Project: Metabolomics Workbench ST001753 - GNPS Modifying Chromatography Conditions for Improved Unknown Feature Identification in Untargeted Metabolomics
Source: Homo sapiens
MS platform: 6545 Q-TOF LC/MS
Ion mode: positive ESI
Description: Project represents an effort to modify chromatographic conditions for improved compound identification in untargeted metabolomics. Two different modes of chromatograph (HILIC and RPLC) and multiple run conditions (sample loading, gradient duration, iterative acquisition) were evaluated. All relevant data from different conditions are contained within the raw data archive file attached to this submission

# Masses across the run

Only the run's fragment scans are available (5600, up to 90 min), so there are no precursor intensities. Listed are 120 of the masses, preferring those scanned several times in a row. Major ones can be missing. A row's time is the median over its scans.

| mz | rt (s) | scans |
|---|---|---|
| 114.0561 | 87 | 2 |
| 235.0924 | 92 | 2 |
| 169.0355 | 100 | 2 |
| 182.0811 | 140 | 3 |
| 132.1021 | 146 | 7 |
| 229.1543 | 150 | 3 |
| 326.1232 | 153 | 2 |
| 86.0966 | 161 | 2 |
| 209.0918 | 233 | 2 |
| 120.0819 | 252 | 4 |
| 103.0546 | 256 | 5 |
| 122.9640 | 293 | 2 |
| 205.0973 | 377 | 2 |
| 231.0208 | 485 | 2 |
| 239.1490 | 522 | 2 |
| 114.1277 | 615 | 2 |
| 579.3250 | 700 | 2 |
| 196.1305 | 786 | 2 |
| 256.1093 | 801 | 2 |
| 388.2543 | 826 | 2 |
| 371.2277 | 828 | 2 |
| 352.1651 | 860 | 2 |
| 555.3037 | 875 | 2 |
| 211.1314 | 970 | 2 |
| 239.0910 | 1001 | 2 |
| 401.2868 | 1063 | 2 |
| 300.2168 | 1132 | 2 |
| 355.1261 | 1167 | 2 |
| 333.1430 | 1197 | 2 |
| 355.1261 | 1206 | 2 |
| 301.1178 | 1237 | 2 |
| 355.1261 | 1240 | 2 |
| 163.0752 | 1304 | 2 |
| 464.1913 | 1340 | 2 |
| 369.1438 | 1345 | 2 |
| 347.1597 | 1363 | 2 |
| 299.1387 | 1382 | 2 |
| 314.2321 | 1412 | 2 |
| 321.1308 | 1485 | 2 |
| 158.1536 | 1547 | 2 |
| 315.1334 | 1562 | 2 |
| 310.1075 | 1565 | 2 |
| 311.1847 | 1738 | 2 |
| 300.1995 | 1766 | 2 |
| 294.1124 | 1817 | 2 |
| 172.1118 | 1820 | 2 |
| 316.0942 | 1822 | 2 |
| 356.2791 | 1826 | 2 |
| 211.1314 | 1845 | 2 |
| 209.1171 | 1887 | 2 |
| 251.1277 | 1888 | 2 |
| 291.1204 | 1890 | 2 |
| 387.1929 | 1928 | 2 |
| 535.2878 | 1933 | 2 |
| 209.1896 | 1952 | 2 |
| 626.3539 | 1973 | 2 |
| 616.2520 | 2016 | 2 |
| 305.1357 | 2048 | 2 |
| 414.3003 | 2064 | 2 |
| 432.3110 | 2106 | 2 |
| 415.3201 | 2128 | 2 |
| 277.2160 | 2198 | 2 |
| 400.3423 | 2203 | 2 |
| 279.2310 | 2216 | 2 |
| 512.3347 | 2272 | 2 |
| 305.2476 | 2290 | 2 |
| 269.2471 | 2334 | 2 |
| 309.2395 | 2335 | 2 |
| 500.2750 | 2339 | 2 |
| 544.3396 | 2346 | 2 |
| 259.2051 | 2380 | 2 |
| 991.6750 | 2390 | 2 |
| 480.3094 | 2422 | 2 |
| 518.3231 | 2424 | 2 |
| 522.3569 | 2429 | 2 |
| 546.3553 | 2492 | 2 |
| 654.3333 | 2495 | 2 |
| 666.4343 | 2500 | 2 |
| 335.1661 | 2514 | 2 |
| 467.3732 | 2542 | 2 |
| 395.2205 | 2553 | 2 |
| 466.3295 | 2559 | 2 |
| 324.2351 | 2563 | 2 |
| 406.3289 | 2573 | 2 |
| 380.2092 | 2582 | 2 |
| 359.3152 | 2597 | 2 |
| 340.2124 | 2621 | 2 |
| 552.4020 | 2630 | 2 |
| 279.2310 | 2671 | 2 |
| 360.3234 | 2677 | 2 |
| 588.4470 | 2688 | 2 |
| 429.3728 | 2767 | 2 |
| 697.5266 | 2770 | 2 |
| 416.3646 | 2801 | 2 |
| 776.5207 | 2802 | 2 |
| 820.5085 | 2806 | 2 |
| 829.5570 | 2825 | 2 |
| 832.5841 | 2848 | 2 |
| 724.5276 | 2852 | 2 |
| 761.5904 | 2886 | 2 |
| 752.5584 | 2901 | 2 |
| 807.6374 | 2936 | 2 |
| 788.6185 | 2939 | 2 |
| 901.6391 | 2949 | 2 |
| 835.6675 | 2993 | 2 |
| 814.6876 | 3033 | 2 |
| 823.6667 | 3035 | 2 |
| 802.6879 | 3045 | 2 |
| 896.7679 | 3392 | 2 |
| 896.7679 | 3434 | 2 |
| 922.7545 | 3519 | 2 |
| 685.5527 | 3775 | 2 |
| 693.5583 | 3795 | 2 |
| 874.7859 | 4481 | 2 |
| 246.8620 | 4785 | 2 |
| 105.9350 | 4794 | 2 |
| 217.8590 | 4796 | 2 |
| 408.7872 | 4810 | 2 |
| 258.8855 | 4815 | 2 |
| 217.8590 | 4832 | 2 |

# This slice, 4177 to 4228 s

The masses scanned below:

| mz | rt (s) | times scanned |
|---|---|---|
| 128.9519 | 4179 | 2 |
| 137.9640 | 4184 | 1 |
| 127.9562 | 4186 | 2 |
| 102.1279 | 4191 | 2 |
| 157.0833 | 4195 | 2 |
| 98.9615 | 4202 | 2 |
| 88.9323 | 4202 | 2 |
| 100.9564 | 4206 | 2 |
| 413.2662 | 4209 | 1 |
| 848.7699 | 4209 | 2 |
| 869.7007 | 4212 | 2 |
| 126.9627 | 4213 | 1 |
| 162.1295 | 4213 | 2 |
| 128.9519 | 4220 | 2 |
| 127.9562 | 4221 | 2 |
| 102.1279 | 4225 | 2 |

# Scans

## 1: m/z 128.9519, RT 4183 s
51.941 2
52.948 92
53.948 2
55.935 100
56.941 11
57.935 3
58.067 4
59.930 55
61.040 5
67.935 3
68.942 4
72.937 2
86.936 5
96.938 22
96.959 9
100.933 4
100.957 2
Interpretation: Reads as inorganic or metal-containing ion. (p = 0.80)

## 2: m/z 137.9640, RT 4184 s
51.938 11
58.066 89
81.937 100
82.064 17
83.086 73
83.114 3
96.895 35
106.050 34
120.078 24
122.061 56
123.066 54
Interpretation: No confident formula. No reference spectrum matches.

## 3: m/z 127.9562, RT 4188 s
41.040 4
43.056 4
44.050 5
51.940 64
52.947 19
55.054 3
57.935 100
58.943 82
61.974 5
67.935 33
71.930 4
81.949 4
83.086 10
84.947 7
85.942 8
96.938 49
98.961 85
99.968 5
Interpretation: Reads as inorganic or metal-containing ion. (p = 0.80)

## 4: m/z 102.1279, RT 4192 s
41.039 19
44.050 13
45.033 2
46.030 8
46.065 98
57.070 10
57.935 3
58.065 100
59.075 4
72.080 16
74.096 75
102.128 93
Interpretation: Tentatively Triethylamine, CCN(CC)CC or a related isomer (C6H15N, [M+H]+). (p = 0.50). Likely class: Organonitrogen compounds.
Assigned peaks:
- 41.039 = C3H5+
- 44.050 = C2H6N+
- 46.065 = C2H8N+
- 57.070 = C4H9+
- 58.065 = C3H8N+
- 72.080 = C4H10N+
- 74.096 = C4H12N+
- 102.128 = C6H16N+ (precursor)
Chance of each structure for C6H15N [M+H]+:
- Triethylamine, CCN(CC)CC (47%)
- something else (53%)

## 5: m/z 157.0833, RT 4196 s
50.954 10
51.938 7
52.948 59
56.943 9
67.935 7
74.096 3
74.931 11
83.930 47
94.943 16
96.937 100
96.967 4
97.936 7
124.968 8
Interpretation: Reads as inorganic or metal-containing ion. (p = 0.80)

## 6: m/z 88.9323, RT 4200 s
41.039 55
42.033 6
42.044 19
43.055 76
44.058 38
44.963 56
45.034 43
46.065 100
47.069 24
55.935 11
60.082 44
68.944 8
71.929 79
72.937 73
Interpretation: Likely iron adduct ion: FeHO2+. (p = 0.97)

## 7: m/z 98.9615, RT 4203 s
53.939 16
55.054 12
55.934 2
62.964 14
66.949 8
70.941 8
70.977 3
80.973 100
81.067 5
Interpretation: Reads as inorganic or metal-containing ion. (p = 0.80)

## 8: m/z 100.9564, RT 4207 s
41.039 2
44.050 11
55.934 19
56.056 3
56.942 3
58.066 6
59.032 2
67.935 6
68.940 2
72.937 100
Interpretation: Reads as inorganic or metal-containing ion. (p = 0.80)

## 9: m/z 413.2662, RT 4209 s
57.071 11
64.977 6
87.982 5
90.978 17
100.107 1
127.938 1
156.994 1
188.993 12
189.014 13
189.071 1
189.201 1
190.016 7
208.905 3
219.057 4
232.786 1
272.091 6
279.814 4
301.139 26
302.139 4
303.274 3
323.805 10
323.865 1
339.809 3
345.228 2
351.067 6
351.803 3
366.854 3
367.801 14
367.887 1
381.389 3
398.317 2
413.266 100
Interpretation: Tentatively Diisooctyl phthalate, CC(C)CCCCCOC(=O)c1ccccc1C(=O)OCCCCCC(C)C or a related isomer (C24H38O4, [M+Na]+).

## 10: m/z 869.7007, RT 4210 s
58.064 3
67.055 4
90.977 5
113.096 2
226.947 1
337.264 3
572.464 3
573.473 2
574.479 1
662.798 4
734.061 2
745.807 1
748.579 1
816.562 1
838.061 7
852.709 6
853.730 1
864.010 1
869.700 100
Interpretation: The ion is C53H98KO6+. This ion alone may not settle the call.

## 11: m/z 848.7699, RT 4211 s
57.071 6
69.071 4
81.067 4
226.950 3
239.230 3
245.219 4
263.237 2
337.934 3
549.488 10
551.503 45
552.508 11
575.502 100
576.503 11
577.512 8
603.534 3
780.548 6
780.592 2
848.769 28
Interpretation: Lipid: TG 50:2 (C53H98O6, [M+NH4]+).
Assigned peaks:
- 549.488 = C35H65O4+
- 551.503 = C35H67O4+
- 575.502 = C37H67O4+
- 848.769 = C53H102NO6+ (precursor)

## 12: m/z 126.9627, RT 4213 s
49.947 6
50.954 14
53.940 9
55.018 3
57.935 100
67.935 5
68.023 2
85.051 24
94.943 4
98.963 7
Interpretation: Reads as inorganic or metal-containing ion. (p = 0.80)

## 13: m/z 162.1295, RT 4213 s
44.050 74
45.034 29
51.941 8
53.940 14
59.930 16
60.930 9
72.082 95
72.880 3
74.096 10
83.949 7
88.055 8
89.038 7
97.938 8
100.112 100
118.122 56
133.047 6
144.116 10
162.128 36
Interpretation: Low-mass fragments fit 100.112 C6H14N+, 74.096 C4H12N+, 44.050 C2H6N+. No confident formula. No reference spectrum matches.

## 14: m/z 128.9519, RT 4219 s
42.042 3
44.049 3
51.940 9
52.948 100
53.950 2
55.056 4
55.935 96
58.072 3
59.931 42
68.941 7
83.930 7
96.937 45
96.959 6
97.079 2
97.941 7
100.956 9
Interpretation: Reads as inorganic or metal-containing ion. (p = 0.80)

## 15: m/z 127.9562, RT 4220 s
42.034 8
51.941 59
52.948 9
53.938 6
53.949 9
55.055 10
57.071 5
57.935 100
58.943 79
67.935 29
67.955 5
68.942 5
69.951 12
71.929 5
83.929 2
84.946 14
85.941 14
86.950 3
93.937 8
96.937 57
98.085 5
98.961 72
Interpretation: Reads as inorganic or metal-containing ion. (p = 0.80)

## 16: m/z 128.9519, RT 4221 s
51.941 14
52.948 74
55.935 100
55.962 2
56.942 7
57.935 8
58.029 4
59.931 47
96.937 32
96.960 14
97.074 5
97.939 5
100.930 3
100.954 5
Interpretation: Reads as inorganic or metal-containing ion. (p = 0.80)

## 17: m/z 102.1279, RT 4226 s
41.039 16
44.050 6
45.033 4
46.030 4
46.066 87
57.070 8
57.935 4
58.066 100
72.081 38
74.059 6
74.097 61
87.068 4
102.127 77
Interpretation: Tentatively Triethylamine, CCN(CC)CC or a related isomer (C6H15N, [M+H]+). (p = 0.50). Likely class: Organonitrogen compounds.
Assigned peaks:
- 41.039 = C3H5+
- 44.050 = C2H6N+
- 46.066 = C2H8N+
- 57.070 = C4H9+
- 58.066 = C3H8N+
- 72.081 = C4H10N+
- 74.097 = C4H12N+
- 102.127 = C6H16N+ (precursor)
Chance of each structure for C6H15N [M+H]+:
- Triethylamine, CCN(CC)CC (47%)
- something else (53%)

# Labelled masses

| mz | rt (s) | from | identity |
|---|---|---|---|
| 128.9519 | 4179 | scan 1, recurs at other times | probably an inorganic or metal-containing ion (perhaps background, or a peak's tail) |
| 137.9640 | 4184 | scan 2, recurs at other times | not assigned (perhaps background, or a peak's tail) |
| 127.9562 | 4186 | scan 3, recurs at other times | probably an inorganic or metal-containing ion (perhaps background, or a peak's tail) |
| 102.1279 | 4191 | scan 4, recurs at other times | tentatively Triethylamine or an isomer, C6H15N [M+H]+, usually a lab contaminant (perhaps background, or a peak's tail) |
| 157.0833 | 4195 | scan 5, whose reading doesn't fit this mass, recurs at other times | not assigned (perhaps background, or a peak's tail) |
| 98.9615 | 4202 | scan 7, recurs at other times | probably an inorganic or metal-containing ion (perhaps background, or a peak's tail) |
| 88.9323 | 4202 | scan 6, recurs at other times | probably an iron adduct ion (perhaps background, or a peak's tail) |
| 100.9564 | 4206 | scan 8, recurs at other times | probably an inorganic or metal-containing ion (perhaps background, or a peak's tail) |
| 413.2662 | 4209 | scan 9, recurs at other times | tentatively Diisooctyl phthalate or an isomer, C24H38O4 [M+Na]+, usually a lab contaminant (perhaps background, or a peak's tail) |
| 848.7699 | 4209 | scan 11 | TG 50:2, C53H98O6 [M+NH4]+ |
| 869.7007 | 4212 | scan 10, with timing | probably [M+K]+ of the molecule that gives 848.7699 (TG 50:2) |
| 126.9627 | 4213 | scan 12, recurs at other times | probably an inorganic or metal-containing ion (perhaps background, or a peak's tail) |
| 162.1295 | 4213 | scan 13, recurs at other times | not assigned (perhaps background, or a peak's tail) |
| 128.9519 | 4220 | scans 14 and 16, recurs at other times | probably an inorganic or metal-containing ion (perhaps background, or a peak's tail) |
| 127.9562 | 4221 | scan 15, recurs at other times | probably an inorganic or metal-containing ion (perhaps background, or a peak's tail) |
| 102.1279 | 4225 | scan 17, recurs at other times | tentatively Triethylamine or an isomer, C6H15N [M+H]+, usually a lab contaminant (perhaps background, or a peak's tail) |

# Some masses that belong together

- At 4209 s, 2 masses probably come from one molecule, TG 50:2 (C53H98O6): 848.7699 [M+NH4]+ and 869.7007 [M+K]+.